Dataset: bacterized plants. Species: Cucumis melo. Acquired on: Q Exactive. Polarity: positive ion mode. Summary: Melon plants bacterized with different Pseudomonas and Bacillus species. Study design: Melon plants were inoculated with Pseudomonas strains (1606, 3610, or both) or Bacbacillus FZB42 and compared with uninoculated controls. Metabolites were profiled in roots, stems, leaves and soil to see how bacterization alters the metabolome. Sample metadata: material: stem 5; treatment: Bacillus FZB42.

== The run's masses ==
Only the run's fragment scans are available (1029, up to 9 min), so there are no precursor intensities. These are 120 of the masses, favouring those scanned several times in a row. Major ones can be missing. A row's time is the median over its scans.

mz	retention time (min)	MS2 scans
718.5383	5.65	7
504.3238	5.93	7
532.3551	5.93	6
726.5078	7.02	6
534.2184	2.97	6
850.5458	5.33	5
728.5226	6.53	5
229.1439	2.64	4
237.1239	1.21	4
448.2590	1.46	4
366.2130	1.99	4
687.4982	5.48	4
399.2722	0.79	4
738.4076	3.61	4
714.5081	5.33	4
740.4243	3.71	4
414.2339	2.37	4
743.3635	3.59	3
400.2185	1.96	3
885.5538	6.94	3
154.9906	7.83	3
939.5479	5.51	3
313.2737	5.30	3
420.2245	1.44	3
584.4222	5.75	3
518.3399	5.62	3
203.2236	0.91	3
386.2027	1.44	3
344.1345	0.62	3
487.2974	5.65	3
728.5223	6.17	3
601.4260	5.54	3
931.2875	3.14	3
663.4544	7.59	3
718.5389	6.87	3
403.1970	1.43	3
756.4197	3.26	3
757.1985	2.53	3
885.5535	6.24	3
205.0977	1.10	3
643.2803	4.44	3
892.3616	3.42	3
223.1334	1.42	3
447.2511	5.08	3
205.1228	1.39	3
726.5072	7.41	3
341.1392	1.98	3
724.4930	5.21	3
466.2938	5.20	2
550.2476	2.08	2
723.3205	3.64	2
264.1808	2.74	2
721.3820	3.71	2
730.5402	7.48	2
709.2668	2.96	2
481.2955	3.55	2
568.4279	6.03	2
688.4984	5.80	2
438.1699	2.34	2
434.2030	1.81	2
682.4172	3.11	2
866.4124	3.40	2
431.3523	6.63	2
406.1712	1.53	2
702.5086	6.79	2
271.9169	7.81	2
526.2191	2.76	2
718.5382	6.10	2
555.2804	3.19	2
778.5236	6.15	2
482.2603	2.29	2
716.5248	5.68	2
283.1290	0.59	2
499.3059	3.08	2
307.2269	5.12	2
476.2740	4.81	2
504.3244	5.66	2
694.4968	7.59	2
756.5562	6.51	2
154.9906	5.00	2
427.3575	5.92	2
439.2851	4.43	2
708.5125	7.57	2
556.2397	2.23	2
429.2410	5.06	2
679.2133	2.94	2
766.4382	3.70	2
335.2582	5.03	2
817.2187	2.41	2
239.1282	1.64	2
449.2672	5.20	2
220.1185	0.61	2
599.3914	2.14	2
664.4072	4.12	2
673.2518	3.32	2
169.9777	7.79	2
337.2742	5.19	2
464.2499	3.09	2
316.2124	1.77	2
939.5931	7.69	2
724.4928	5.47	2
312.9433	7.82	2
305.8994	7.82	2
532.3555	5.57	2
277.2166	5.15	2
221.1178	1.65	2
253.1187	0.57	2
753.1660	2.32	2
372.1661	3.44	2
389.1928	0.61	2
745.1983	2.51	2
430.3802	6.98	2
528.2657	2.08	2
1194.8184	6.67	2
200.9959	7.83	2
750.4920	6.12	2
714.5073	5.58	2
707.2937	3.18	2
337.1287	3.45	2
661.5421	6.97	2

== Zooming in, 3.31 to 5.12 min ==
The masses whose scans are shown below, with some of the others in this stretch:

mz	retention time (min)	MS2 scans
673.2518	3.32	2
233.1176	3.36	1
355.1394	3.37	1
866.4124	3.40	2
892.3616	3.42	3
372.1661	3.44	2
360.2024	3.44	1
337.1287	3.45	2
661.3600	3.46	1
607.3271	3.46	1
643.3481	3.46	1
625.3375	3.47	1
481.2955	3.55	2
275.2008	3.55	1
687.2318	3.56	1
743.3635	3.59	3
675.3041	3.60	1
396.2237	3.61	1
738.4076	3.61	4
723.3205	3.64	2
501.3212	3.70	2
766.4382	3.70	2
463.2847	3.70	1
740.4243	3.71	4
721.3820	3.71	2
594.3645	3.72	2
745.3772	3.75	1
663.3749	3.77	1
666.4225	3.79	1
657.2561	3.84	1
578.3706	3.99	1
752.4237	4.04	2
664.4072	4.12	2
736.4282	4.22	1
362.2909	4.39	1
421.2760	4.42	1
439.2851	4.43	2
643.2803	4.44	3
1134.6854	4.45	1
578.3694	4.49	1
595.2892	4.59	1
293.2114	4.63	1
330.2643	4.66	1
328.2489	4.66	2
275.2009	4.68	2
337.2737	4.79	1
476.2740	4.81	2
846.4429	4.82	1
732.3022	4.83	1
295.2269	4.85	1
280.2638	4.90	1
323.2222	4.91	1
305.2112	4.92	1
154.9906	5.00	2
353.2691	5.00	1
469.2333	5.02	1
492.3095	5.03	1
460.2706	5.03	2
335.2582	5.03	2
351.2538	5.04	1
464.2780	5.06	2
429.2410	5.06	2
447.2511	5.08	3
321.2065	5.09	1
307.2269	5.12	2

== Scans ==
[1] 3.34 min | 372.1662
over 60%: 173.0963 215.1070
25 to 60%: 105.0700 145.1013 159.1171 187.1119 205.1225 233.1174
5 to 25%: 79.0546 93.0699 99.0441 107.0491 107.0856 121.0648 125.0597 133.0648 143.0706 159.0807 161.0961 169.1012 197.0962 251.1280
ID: C17H26NO8+; most likely C17H22O8 as [M+NH4]+. No structure assigned. Confidence 0.97.
Assigned peaks: 79.0546: C6H7+; 93.0699: C7H9+; 99.0441: C5H7O2+; 105.0700: C8H9+; 107.0491: C7H7O+; 107.0856: C8H11+; 121.0648: C8H9O+; 125.0597: C7H9O2+; 133.0648: C9H9O+; 143.0706: C7H11O3+; 145.1013: C11H13+; 159.0807: C11H11O+; 159.1171: C12H15+; 161.0961: C11H13O+; 169.1012: C13H13+; 173.0963: C12H13O+ (C5H13NO7 lost); 187.1119: C13H15O+ (C4H11NO7 lost); 197.0962: C14H13O+; 205.1225: C13H17O2+ (C4H9NO6 lost); 215.1070: C14H15O2+; 233.1174: C14H17O3+ (C3H9NO5 lost); 251.1280: C14H19O4+ (C3H7NO4 lost)

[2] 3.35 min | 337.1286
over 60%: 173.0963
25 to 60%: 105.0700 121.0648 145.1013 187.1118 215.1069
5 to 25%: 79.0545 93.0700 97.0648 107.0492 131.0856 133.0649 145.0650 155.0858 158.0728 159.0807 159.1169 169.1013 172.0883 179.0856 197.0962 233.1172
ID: Comes out with scan 1, and together they fit one molecule, C17H22O8, as [M+NH4]+ there and [M+H-H2O]+ here. So this ion is probably C17H21O7+.
Assigned peaks: 79.0545: C6H7+; 93.0700: C7H9+; 97.0648: C6H9O+; 105.0700: C8H9+; 107.0492: C7H7O+; 121.0648: C8H9O+; 131.0856: C10H11+; 133.0649: C9H9O+; 145.0650: C10H9O+ (C7H12O6 lost); 145.1013: C11H13+ (C6H8O7 lost); 155.0858: C12H11+ (C5H10O7 lost); 158.0728: C11H10O+•; 159.0807: C11H11O+ (C6H10O6 lost); 159.1169: C12H15+ (C5H6O7 lost); 169.1013: C13H13+ (C4H8O7 lost); 173.0963: C12H13O+ (C5H8O6 lost); 179.0856: C14H11+; 187.1118: C13H15O+ (C4H6O6 lost); 197.0962: C14H13O+ (C3H8O6 lost); 215.1069: C14H15O2+ (C3H6O5 lost); 233.1172: C14H17O3+ (C3H4O4 lost)

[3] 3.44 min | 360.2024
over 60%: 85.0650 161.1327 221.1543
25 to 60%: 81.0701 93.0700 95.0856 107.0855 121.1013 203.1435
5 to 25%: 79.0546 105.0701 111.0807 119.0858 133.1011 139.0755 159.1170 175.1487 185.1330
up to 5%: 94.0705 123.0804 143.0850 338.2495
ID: C17H30NO7+; most likely C17H26O7 as [M+NH4]+. No structure assigned. This ion alone may not settle the call. Confidence 0.85.
Assigned peaks: 79.0546: C6H7+; 81.0701: C6H9+; 85.0650: C5H9O+; 93.0700: C7H9+; 95.0856: C7H11+; 105.0701: C8H9+; 107.0855: C8H11+; 111.0807: C7H11O+; 119.0858: C9H11+; 121.1013: C9H13+; 123.0804: C8H11O+; 133.1011: C10H13+; 139.0755: C8H11O2+; 159.1170: C12H15+; 161.1327: C12H17+ (C5H13NO7 lost); 175.1487: C13H19+ (C4H11NO7 lost); 185.1330: C14H17+; 203.1435: C14H19O+; 221.1543: C14H21O2+ (C3H9NO5 lost)

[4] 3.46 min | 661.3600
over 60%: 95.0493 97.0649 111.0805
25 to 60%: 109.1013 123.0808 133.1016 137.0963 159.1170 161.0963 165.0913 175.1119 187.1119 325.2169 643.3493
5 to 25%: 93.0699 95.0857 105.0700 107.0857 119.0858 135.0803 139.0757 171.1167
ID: Level 3: related to the [M+H-H2O]+ ion of 3-Epi-Isocucurbitacin D, CC(C)(O)C=CC(=O)C(C)(O)C1C(O)CC2(C)C3CC=C4C(CC(=O)C(O)C4(C)C)C3(C)C(=O)CC12C, with +C6H10O5 (+162.0528 Da). (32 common, 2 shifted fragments) That gives C36H53O11+. Reads as a hexose added (glycoside). The link is tentative.
Assigned peaks: 93.0699: C7H9+; 95.0493: C6H7O+; 95.0857: C7H11+; 97.0649: C6H9O+; 105.0700: C8H9+; 107.0857: C8H11+; 109.1013: C8H13+; 111.0805: C7H11O+; 119.0858: C9H11+; 123.0808: C8H11O+; 133.1016: C10H13+; 135.0803: C9H11O+; 137.0963: C9H13O+; 139.0757: C8H11O2+; 159.1170: C12H15+; 161.0963: C11H13O+; 165.0913: C10H13O2+; 171.1167: C13H15+; 175.1119: C12H15O+; 187.1119: C13H15O+; 325.2169: C22H29O2+; 643.3493: C36H51O10+ (H2O lost)

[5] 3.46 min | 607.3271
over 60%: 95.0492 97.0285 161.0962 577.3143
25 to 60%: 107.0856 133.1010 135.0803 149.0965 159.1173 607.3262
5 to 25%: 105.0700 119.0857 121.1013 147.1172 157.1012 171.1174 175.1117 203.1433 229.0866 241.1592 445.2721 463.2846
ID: Tentative composition C36H47O8+. This ion alone may not settle the call. Confidence 0.89.
Assigned peaks: 95.0492: C6H7O+; 97.0285: C5H5O2+; 105.0700: C8H9+; 107.0856: C8H11+; 119.0857: C9H11+; 121.1013: C9H13+; 133.1010: C10H13+; 135.0803: C9H11O+; 147.1172: C11H15+; 149.0965: C10H13O+; 157.1012: C12H13+; 159.1173: C12H15+; 161.0962: C11H13O+; 171.1174: C13H15+; 175.1117: C12H15O+; 203.1433: C14H19O+; 229.0866: C14H13O3+; 241.1592: C17H21O+; 463.2846: C30H39O4+ (C6H8O4 lost); 607.3262: C36H47O8+ (precursor)

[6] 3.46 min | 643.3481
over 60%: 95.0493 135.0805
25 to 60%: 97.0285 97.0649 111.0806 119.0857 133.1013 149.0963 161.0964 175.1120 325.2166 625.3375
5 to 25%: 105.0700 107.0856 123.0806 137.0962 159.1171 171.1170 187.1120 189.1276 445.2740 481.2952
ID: Composition C36H51O10+; not identified further. Confidence 0.94. Likely class: Steroids and steroid derivatives.
Assigned peaks: 95.0493: C6H7O+; 97.0285: C5H5O2+; 97.0649: C6H9O+; 105.0700: C8H9+; 107.0856: C8H11+; 111.0806: C7H11O+; 119.0857: C9H11+; 123.0806: C8H11O+; 133.1013: C10H13+; 135.0805: C9H11O+; 137.0962: C9H13O+; 149.0963: C10H13O+; 159.1171: C12H15+; 161.0964: C11H13O+; 171.1170: C13H15+; 175.1120: C12H15O+; 187.1120: C13H15O+; 189.1276: C13H17O+; 325.2166: C22H29O2+; 445.2740: C30H37O3+ (C6H14O7 lost); 481.2952: C30H41O5+ (C6H10O5 lost); 625.3375: C36H49O9+ (H2O lost)

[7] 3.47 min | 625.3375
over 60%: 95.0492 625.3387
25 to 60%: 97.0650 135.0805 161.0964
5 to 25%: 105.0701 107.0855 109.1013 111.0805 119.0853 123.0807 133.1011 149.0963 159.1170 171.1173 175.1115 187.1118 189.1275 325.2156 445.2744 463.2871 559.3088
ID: Composition C36H49O9+; not identified further. Confidence 0.91.
Assigned peaks: 95.0492: C6H7O+; 97.0650: C6H9O+; 105.0701: C8H9+; 107.0855: C8H11+; 109.1013: C8H13+; 111.0805: C7H11O+; 119.0853: C9H11+; 123.0807: C8H11O+; 133.1011: C10H13+; 135.0805: C9H11O+; 149.0963: C10H13O+; 159.1170: C12H15+; 161.0964: C11H13O+; 171.1173: C13H15+; 175.1115: C12H15O+; 187.1118: C13H15O+; 189.1275: C13H17O+; 325.2156: C22H29O2+; 445.2744: C30H37O3+ (C6H12O6 lost); 625.3387: C36H49O9+ (precursor)

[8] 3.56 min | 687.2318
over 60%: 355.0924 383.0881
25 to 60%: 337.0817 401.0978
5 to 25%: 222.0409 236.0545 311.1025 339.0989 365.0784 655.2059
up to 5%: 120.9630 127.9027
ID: C35H35N4O11+; most likely C35H34N4O11 as [M+H]+. No structure assigned. Confidence 0.73.
Assigned peaks: 222.0409: C10H8NO5+; 311.1025: C17H15N2O4+; 337.0817: C18H13N2O5+; 339.0989: C18H15N2O5+; 355.0924: C18H15N2O6+; 365.0784: C19H13N2O6+; 383.0881: C19H15N2O7+; 401.0978: C19H17N2O8+; 655.2059: C34H31N4O10+ (CH4O lost)

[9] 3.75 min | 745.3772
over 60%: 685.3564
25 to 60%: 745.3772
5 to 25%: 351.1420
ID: [M+Na]+ of C38H58O13; probably Arvenin II, CC(=O)OC(C)(C)CCC(=O)C(C)(O)C1C(O)CC2(C)C3CC=C4C(CC(OC5OC(CO)C(O)C(O)C5O)C(=O)C4(C)C)C3(C)C(=O)CC12C or a near isomer. Confidence 0.79. Likely class: Steroids and steroid derivatives.
Possible structures for C38H58O13 [M+Na]+ (probability): Arvenin II, CC(=O)OC(C)(C)CCC(=O)C(C)(O)C1C(O)CC2(C)C3CC=C4C(CC(OC5OC(CO)C(O)C(O)C5O)C(=O)C4(C)C)C3(C)C(=O)CC12C (0.45); something else (0.55)
Assigned peaks: 351.1420: C16H24NaO7+; 685.3564: C36H54NaO11+ (C2H4O2 lost); 745.3772: C38H58NaO13+ (precursor)

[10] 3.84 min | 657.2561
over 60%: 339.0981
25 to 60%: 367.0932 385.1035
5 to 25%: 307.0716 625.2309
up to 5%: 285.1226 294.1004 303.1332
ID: Tentative composition C35H37N4O9+. Confidence 0.77. Likely class: Tetrapyrroles and derivatives.
Assigned peaks: 307.0716: C17H11N2O4+; 339.0981: C18H15N2O5+; 367.0932: C19H15N2O6+; 385.1035: C19H17N2O7+; 625.2309: C34H33N4O8+ (CH4O lost)

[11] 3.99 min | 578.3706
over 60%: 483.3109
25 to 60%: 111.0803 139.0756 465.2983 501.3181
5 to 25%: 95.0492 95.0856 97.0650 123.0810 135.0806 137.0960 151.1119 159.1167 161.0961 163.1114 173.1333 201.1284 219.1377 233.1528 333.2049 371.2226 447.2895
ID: C32H52NO8+; most likely C32H48O8 as [M+NH4]+. No structure assigned. Confidence 0.96. Likely class: Steroids and steroid derivatives.
Possible structures for C32H48O8 [M+NH4]+ (probability): Cucurbitacin c, CC(=O)OC(C)(C)C=CC(=O)C(C)(O)C1C(O)CC2(C)C3CC=C4C(CCC(O)C4(C)C)C3(CO)C(=O)CC12C (0.27); Cucurbitacin q1, CC(=O)OC(C)(C)C=CC(=O)C(C)(O)C1C(O)CC2(C)C3CC=C4C(CC(O)C(O)C4(C)C)C3(C)C(=O)CC12C (0.25); CC(=O)OC(C)(C)C=CC(=O)C(C)(O)C1C(O)CC2(C)C3CC=C(C(C)C)C(CC(=O)CO)C3(C)C(=O)CC12C (0.03); something else (0.45)
Assigned peaks: 95.0492: C6H7O+; 95.0856: C7H11+; 97.0650: C6H9O+; 111.0803: C7H11O+; 123.0810: C8H11O+; 135.0806: C9H11O+; 137.0960: C9H13O+; 139.0756: C8H11O2+; 151.1119: C10H15O+; 159.1167: C12H15+; 161.0961: C11H13O+; 163.1114: C11H15O+; 173.1333: C13H17+; 201.1284: C14H17O+; 219.1377: C14H19O2+; 371.2226: C23H31O4+; 447.2895: C30H39O3+; 483.3109: C30H43O5+

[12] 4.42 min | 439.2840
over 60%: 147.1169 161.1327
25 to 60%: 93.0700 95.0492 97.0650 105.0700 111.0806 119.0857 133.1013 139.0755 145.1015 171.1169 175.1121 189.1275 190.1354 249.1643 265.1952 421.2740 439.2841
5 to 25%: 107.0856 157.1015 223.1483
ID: Composition C28H39O4+; not identified further. Confidence 0.98. Likely class: Steroids and steroid derivatives.
Assigned peaks: 93.0700: C7H9+; 95.0492: C6H7O+; 97.0650: C6H9O+; 105.0700: C8H9+; 107.0856: C8H11+; 111.0806: C7H11O+; 119.0857: C9H11+; 133.1013: C10H13+; 139.0755: C8H11O2+; 145.1015: C11H13+; 147.1169: C11H15+; 157.1015: C12H13+; 161.1327: C12H17+; 171.1169: C13H15+; 175.1121: C12H15O+; 189.1275: C13H17O+; 190.1354: C13H18O+•; 223.1483: C17H19+; 249.1643: C19H21+ (C9H18O4 lost); 265.1952: C20H25+ (C8H14O4 lost); 421.2740: C28H37O3+ (H2O lost); 439.2841: C28H39O4+ (precursor)

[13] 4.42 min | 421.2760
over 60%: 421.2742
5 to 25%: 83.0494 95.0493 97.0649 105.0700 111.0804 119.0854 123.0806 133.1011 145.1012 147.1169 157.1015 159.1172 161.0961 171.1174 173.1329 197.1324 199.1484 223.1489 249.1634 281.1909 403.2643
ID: Composition C28H37O3+; not identified further. Confidence 0.99. Likely class: Steroids and steroid derivatives.
Assigned peaks: 83.0494: C5H7O+; 95.0493: C6H7O+; 97.0649: C6H9O+; 105.0700: C8H9+; 111.0804: C7H11O+; 119.0854: C9H11+; 123.0806: C8H11O+; 133.1011: C10H13+; 145.1012: C11H13+; 147.1169: C11H15+; 157.1015: C12H13+; 159.1172: C12H15+; 161.0961: C11H13O+; 171.1174: C13H15+; 173.1329: C13H17+; 197.1324: C15H17+; 199.1484: C15H19+; 223.1489: C17H19+ (C11H18O3 lost); 249.1634: C19H21+ (C9H16O3 lost); 281.1909: C20H25O+ (C8H12O2 lost); 403.2643: C28H35O2+ (H2O lost); 421.2742: C28H37O3+ (precursor)

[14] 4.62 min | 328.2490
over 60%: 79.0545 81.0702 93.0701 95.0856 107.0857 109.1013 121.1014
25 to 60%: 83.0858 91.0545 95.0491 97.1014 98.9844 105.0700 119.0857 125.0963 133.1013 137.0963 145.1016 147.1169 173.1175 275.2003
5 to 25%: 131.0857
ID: C18H34NO4+; most likely C18H30O4 as [M+NH4]+. No structure assigned. Confidence 0.95.
Assigned peaks: 79.0545: C6H7+; 81.0702: C6H9+; 83.0858: C6H11+; 91.0545: C7H7+; 93.0701: C7H9+; 95.0491: C6H7O+; 95.0856: C7H11+; 97.1014: C7H13+; 105.0700: C8H9+; 107.0857: C8H11+; 109.1013: C8H13+; 119.0857: C9H11+; 121.1014: C9H13+; 125.0963: C8H13O+; 131.0857: C10H11+; 133.1013: C10H13+; 137.0963: C9H13O+ (C9H21NO3 lost); 145.1016: C11H13+; 147.1169: C11H15+; 173.1175: C9H17O3+ (C9H17NO lost); 275.2003: C18H27O2+ (2 H2O + NH3 lost)

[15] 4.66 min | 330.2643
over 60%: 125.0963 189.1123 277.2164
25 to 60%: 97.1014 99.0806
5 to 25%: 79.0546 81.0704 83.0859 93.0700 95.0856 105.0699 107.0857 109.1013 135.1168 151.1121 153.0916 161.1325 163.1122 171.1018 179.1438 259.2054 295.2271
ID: Composition C18H36NO4+; not identified further. Confidence 1.00.
Assigned peaks: 79.0546: C6H7+; 81.0704: C6H9+; 83.0859: C6H11+; 93.0700: C7H9+; 95.0856: C7H11+; 97.1014: C7H13+; 99.0806: C6H11O+; 105.0699: C8H9+; 107.0857: C8H11+; 109.1013: C8H13+; 125.0963: C8H13O+; 135.1168: C10H15+; 151.1121: C10H15O+; 153.0916: C9H13O2+; 161.1325: C12H17+; 163.1122: C11H15O+; 171.1018: C9H15O3+ (C9H21NO lost); 179.1438: C12H19O+; 189.1123: C9H17O4+ (C9H19N lost); 259.2054: C18H27O+; 277.2164: C18H29O2+ (2 H2O + NH3 lost); 295.2271: C18H31O3+ (H2O + NH3 lost)

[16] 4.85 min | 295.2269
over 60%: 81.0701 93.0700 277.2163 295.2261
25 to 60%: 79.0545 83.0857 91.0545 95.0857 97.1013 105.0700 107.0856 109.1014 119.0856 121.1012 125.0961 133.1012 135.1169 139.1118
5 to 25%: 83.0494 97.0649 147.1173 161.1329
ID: Composition C18H31O3+; not identified further. Confidence 1.00.
Assigned peaks: 79.0545: C6H7+; 81.0701: C6H9+; 83.0494: C5H7O+; 83.0857: C6H11+; 91.0545: C7H7+; 93.0700: C7H9+; 95.0857: C7H11+; 97.0649: C6H9O+ (C12H22O2 lost); 97.1013: C7H13+ (C11H18O3 lost); 105.0700: C8H9+ (C10H22O3 lost); 107.0856: C8H11+ (C10H20O3 lost); 109.1014: C8H13+ (C10H18O3 lost); 119.0856: C9H11+ (C9H20O3 lost); 121.1012: C9H13+ (C9H18O3 lost); 125.0961: C8H13O+ (C10H18O2 lost); 133.1012: C10H13+ (C8H18O3 lost); 135.1169: C10H15+ (C8H16O3 lost); 139.1118: C9H15O+ (C9H16O2 lost); 147.1173: C11H15+ (C7H16O3 lost); 161.1329: C12H17+ (C6H14O3 lost); 277.2163: C18H29O2+ (H2O lost); 295.2261: C18H31O3+ (precursor)

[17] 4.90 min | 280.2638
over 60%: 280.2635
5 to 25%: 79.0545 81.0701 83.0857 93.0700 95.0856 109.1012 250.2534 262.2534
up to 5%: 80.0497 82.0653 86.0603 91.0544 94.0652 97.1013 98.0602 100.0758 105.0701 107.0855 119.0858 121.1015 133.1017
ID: Composition C18H34NO+; not identified further. Confidence 0.98.
Assigned peaks: 79.0545: C6H7+; 80.0497: C5H6N+; 81.0701: C6H9+ (C12H25NO lost); 82.0653: C5H8N+ (C13H26O lost); 83.0857: C6H11+ (C12H23NO lost); 86.0603: C4H8NO+ (C14H26 lost); 91.0544: C7H7+; 93.0700: C7H9+ (C11H25NO lost); 94.0652: C6H8N+ (C12H26O lost); 95.0856: C7H11+ (C11H23NO lost); 97.1013: C7H13+ (C11H21NO lost); 98.0602: C5H8NO+ (C13H26 lost); 100.0758: C5H10NO+ (C13H24 lost); 105.0701: C8H9+; 107.0855: C8H11+ (C10H23NO lost); 109.1012: C8H13+ (C10H21NO lost); 119.0858: C9H11+; 121.1015: C9H13+ (C9H21NO lost); 133.1017: C10H13+; 250.2534: C17H32N+ (CH2O lost); 262.2534: C18H32N+ (H2O lost); 280.2635: C18H34NO+ (precursor)

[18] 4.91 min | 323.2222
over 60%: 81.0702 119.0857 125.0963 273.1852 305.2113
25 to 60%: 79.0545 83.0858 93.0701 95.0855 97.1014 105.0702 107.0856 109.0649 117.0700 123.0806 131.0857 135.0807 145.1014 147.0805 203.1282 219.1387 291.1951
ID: Composition C19H31O4+; not identified further. Confidence 1.00.
Assigned peaks: 79.0545: C6H7+; 81.0702: C6H9+; 83.0858: C6H11+; 93.0701: C7H9+; 95.0855: C7H11+; 97.1014: C7H13+; 105.0702: C8H9+; 107.0856: C8H11+; 109.0649: C7H9O+; 117.0700: C9H9+; 119.0857: C9H11+; 123.0806: C8H11O+; 125.0963: C8H13O+ (C11H18O3 lost); 131.0857: C10H11+ (C9H20O4 lost); 135.0807: C9H11O+ (C10H20O3 lost); 145.1014: C11H13+ (C8H18O4 lost); 147.0805: C10H11O+ (C9H20O3 lost); 203.1282: C10H19O4+ (C9H12 lost); 219.1387: C14H19O2+ (C5H12O2 lost); 273.1852: C18H25O2+; 291.1951: C18H27O3+ (CH4O lost); 305.2113: C19H29O3+ (H2O lost)

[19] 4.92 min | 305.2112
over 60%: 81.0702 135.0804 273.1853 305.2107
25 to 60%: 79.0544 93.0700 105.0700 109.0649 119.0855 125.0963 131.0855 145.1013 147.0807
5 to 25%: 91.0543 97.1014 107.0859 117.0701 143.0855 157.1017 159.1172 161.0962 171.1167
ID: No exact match. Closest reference: FA 18:3;O2 ([M+H-H2O]+ 293.2111), shifted by +12.0000 (+C). 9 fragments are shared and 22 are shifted. Ion formula C19H29O3+. The scaffold is a hypothesis.
Assigned peaks: 79.0544: C6H7+; 81.0702: C6H9+; 91.0543: C7H7+; 93.0700: C7H9+; 97.1014: C7H13+; 105.0700: C8H9+; 107.0859: C8H11+ (C11H18O3 lost); 109.0649: C7H9O+ (C12H20O2 lost); 117.0701: C9H9+ (C10H20O3 lost); 119.0855: C9H11+ (C10H18O3 lost); 125.0963: C8H13O+ (C11H16O2 lost); 131.0855: C10H11+ (C9H18O3 lost); 135.0804: C9H11O+ (C10H18O2 lost); 143.0855: C11H11+ (C8H18O3 lost); 145.1013: C11H13+ (C8H16O3 lost); 147.0807: C10H11O+ (C9H18O2 lost); 157.1017: C12H13+ (C7H16O3 lost); 159.1172: C12H15+ (C7H14O3 lost); 161.0962: C11H13O+ (C8H16O2 lost); 171.1167: C13H15+ (C6H14O3 lost); 305.2107: C19H29O3+ (precursor)

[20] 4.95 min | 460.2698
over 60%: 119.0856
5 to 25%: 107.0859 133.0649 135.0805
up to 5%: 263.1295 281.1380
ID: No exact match. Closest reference: Eplerenone, COC(=O)C1C=C2CC(=O)CCC2(C)C23OC2CC2(C)C(CCC24CCC(=O)O4)C13 ([M+NH4]+ 432.2381), shifted by +28.0313 (+C2H4). 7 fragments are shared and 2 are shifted. So [M+NH4]+ of C26H34O6. The formula is firmer than the structure.
Assigned peaks: 107.0859: C8H11+; 119.0856: C9H11+; 133.0649: C9H9O+; 135.0805: C9H11O+; 281.1380: C15H21O5+ (C11H17NO lost)

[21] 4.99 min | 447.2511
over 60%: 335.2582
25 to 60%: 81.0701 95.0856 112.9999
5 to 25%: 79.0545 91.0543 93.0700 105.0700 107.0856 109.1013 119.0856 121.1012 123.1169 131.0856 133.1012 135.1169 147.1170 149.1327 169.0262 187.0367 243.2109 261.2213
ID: C22H40O7P+; most likely C22H39O7P as [M+H]+. No structure assigned. Confidence 0.98. Likely class: Glycerophospholipids.
Possible structures for C22H39O7P [M+H]+ (probability): CCC=CCC=CCC=CCCCCCCCC(=O)OCC(O)COP(=O)(O)OC (in silico) (0.11); CCC=CCC=CCC=CCCCCCCCC(=O)OC(CO)COP(=O)(O)OC (in silico) (0.04); something else (0.85)
Assigned peaks: 79.0545: C6H7+; 81.0701: C6H9+; 91.0543: C7H7+; 93.0700: C7H9+; 95.0856: C7H11+; 105.0700: C8H9+; 107.0856: C8H11+; 109.1013: C8H13+; 112.9999: CH6O4P+; 119.0856: C9H11+; 121.1012: C9H13+; 123.1169: C9H15+; 131.0856: C10H11+; 133.1012: C10H13+; 135.1169: C10H15+; 147.1170: C11H15+; 149.1327: C11H17+; 169.0262: C4H10O5P+; 187.0367: C4H12O6P+; 243.2109: C18H27+; 261.2213: C18H29O+ (C4H11O6P lost); 335.2582: C21H35O3+ (CH5O4P lost)

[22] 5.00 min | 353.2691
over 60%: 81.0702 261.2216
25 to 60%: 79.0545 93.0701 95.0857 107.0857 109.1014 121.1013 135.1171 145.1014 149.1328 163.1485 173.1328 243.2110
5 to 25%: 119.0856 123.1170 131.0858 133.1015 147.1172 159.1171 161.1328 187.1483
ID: Composition C21H37O4+; not identified further. Confidence 1.00. Likely class: Fatty Acyls.
Assigned peaks: 79.0545: C6H7+; 81.0702: C6H9+; 93.0701: C7H9+; 95.0857: C7H11+; 107.0857: C8H11+; 109.1014: C8H13+; 119.0856: C9H11+; 121.1013: C9H13+; 123.1170: C9H15+; 131.0858: C10H11+; 133.1015: C10H13+; 135.1171: C10H15+; 145.1014: C11H13+; 147.1172: C11H15+; 149.1328: C11H17+; 159.1171: C12H15+; 161.1328: C12H17+ (C9H20O4 lost); 163.1485: C12H19+ (C9H18O4 lost); 173.1328: C13H17+; 187.1483: C14H19+; 243.2110: C18H27+; 261.2216: C18H29O+ (C3H8O3 lost)

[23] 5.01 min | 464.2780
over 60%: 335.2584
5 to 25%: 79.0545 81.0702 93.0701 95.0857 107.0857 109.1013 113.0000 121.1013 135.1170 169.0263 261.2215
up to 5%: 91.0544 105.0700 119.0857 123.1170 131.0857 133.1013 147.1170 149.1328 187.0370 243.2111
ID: Appears at about the same time as scan 21, and together they fit one molecule, C22H39O7P, as [M+H]+ there and [M+NH4]+ here. The ion is then C22H43NO7P+.
Assigned peaks: 79.0545: C6H7+; 81.0702: C6H9+; 91.0544: C7H7+; 93.0701: C7H9+; 95.0857: C7H11+; 107.0857: C8H11+; 109.1013: C8H13+; 113.0000: CH6O4P+; 119.0857: C9H11+; 121.1013: C9H13+; 133.1013: C10H13+; 135.1170: C10H15+; 169.0263: C4H10O5P+; 261.2215: C18H29O+; 335.2584: C21H35O3+

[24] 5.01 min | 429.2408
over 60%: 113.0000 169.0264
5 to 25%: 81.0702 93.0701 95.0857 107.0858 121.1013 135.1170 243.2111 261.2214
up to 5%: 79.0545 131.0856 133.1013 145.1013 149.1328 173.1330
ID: Elutes with scan 21, and together they fit one molecule, C22H39O7P, as [M+H]+ there and [M+H-H2O]+ here. The ion is then C22H38O6P+.
Assigned peaks: 81.0702: C6H9+; 93.0701: C7H9+; 95.0857: C7H11+; 107.0858: C8H11+; 113.0000: CH6O4P+; 121.1013: C9H13+; 135.1170: C10H15+; 149.1328: C11H17+; 169.0264: C4H10O5P+; 243.2111: C18H27+ (C4H11O6P lost); 261.2214: C18H29O+ (C4H9O5P lost)

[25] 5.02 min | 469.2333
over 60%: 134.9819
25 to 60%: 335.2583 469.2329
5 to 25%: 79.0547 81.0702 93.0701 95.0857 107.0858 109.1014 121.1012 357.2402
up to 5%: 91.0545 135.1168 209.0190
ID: Comes out with scan 21, and the two masses fit one molecule, C22H39O7P, as [M+H]+ there and [M+Na]+ here. So this ion is probably C22H39NaO7P+.
Assigned peaks: 79.0547: C6H7+; 81.0702: C6H9+; 93.0701: C7H9+; 95.0857: C7H11+; 107.0858: C8H11+; 109.1014: C8H13+; 121.1012: C9H13+; 134.9819: CH5NaO4P+; 335.2583: C21H35O3+ (CH4NaO4P lost); 469.2329: C22H39NaO7P+ (precursor)

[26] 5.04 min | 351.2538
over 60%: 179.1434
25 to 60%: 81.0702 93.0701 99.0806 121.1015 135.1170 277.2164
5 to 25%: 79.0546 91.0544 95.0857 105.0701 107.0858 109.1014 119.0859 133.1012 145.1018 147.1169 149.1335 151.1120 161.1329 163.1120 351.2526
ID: Composition C21H35O4+; not identified further. Confidence 1.00.
Assigned peaks: 79.0546: C6H7+; 81.0702: C6H9+; 91.0544: C7H7+; 93.0701: C7H9+; 95.0857: C7H11+; 99.0806: C6H11O+; 105.0701: C8H9+; 107.0858: C8H11+; 109.1014: C8H13+; 119.0859: C9H11+; 121.1015: C9H13+; 133.1012: C10H13+; 135.1170: C10H15+; 145.1018: C11H13+; 147.1169: C11H15+; 149.1335: C11H17+; 151.1120: C10H15O+; 161.1329: C12H17+ (C9H18O4 lost); 163.1120: C11H15O+ (C10H20O3 lost); 179.1434: C12H19O+ (C9H16O3 lost); 277.2164: C18H29O2+ (C3H6O2 lost); 351.2526: C21H35O4+ (precursor)

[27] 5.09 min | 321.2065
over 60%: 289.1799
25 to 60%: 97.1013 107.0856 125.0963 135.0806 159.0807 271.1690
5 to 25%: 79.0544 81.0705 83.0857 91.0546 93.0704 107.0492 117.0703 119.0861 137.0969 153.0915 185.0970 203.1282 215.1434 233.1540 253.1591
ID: C19H29O4+; most likely C19H28O4 as [M+H]+. No structure assigned. Confidence 0.95.
Assigned peaks: 79.0544: C6H7+; 81.0705: C6H9+; 83.0857: C6H11+; 91.0546: C7H7+; 93.0704: C7H9+; 97.1013: C7H13+; 107.0492: C7H7O+; 107.0856: C8H11+; 117.0703: C9H9+; 119.0861: C9H11+; 125.0963: C8H13O+ (C11H16O3 lost); 135.0806: C9H11O+ (C10H18O3 lost); 137.0969: C9H13O+ (C10H16O3 lost); 153.0915: C9H13O2+ (C10H16O2 lost); 159.0807: C11H11O+ (C8H18O3 lost); 203.1282: C10H19O4+ (C9H10 lost); 215.1434: C15H19O+ (C4H10O3 lost); 233.1540: C15H21O2+ (C4H8O2 lost); 253.1591: C18H21O+; 271.1690: C18H23O2+; 289.1799: C18H25O3+ (CH4O lost)

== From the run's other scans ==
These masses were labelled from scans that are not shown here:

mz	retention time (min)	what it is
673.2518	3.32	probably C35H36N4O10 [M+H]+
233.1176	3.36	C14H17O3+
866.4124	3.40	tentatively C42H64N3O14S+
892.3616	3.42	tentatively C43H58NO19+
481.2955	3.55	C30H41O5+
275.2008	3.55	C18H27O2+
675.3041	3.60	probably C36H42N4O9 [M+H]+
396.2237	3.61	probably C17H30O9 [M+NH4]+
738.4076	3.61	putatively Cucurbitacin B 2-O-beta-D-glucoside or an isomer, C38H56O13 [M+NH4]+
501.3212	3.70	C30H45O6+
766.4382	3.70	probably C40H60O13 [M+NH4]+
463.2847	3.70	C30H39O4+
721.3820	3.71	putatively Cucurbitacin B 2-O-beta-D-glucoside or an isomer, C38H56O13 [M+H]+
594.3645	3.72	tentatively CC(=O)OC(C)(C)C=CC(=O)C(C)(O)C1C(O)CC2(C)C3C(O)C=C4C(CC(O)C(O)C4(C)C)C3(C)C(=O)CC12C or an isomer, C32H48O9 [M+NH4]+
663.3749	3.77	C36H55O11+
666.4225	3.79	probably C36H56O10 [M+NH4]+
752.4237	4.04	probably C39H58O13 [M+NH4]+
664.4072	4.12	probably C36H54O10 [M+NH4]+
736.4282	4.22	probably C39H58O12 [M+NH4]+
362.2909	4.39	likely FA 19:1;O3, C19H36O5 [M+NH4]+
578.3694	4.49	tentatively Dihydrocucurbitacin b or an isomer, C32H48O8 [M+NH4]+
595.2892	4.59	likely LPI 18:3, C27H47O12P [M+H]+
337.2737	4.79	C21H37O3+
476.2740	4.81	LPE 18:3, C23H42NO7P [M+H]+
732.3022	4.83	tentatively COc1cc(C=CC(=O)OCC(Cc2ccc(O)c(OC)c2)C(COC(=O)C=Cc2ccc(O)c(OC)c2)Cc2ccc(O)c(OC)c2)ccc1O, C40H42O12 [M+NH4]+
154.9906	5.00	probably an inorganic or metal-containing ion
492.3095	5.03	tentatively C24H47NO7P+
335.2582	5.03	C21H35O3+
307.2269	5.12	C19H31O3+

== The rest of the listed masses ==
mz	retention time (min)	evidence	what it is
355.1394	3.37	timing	probably [M+H]+ of the molecule that gives 372.1661 (C17H22O8)
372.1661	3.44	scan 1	probably C17H22O8 [M+NH4]+
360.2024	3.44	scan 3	probably C17H26O7 [M+NH4]+
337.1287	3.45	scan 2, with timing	probably [M+H-H2O]+ of the molecule that gives 372.1661 (C17H22O8)
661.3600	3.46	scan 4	C36H53O11+
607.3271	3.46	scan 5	tentatively C36H47O8+
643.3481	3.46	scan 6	C36H51O10+
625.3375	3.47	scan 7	C36H49O9+
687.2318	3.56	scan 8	probably C35H34N4O11 [M+H]+
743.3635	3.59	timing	probably [M+Na]+ of the molecule that gives 738.4076 (putatively Cucurbitacin B 2-O-beta-D-glucoside or an isomer)
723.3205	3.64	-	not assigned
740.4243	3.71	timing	probably [M+NH4]+ of the molecule that gives 745.3772 (likely Arvenin II or an isomer)
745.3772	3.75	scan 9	likely Arvenin II or an isomer, C38H58O13 [M+Na]+
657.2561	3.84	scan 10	tentatively C35H37N4O9+
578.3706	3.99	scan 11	probably C32H48O8 [M+NH4]+
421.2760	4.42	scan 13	C28H37O3+
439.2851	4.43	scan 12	C28H39O4+
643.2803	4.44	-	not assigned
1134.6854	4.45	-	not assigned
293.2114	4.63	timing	probably [M+H-H2O]+ of the molecule that gives 328.2489 (C18H30O4)
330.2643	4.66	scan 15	C18H36NO4+
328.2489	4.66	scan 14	probably C18H30O4 [M+NH4]+
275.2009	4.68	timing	probably [M+H-2H2O]+ of the molecule that gives 328.2489 (C18H30O4)
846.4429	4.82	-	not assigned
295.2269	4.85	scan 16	C18H31O3+
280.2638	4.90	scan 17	C18H34NO+
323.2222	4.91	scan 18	C19H31O4+
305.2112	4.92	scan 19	C19H29O3+
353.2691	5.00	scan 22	C21H37O4+
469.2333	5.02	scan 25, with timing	probably [M+Na]+ of the molecule that gives 447.2511 (C22H39O7P)
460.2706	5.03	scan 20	probably C26H34O6 [M+NH4]+
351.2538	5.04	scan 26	C21H35O4+
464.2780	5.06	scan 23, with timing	probably [M+NH4]+ of the molecule that gives 447.2511 (C22H39O7P)
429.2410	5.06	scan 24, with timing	probably [M+H-H2O]+ of the molecule that gives 447.2511 (C22H39O7P)
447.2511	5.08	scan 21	probably C22H39O7P [M+H]+
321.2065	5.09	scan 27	probably C19H28O4 [M+H]+

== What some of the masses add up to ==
- At 3.44 min, 3 masses probably come from one molecule, C17H22O8: 372.1661 [M+NH4]+, 355.1394 [M+H]+ and 337.1287 [M+H-H2O]+.
- At 3.61 min, 2 masses probably come from one molecule, putatively Cucurbitacin B 2-O-beta-D-glucoside or an isomer (C38H56O13): 738.4076 [M+NH4]+ and 743.3635 [M+Na]+.
- At 3.75 min, 2 masses probably come from one molecule, likely Arvenin II or an isomer (C38H58O13): 745.3772 [M+Na]+ and 740.4243 [M+NH4]+.
- At 4.66 min, 3 masses probably come from one molecule, C18H30O4: 328.2489 [M+NH4]+, 293.2114 [M+H-H2O]+ and 275.2009 [M+H-2H2O]+.
- At 5.08 min, 4 masses probably come from one molecule, C22H39O7P: 447.2511 [M+H]+, 469.2333 [M+Na]+, 464.2780 [M+NH4]+ and 429.2410 [M+H-H2O]+.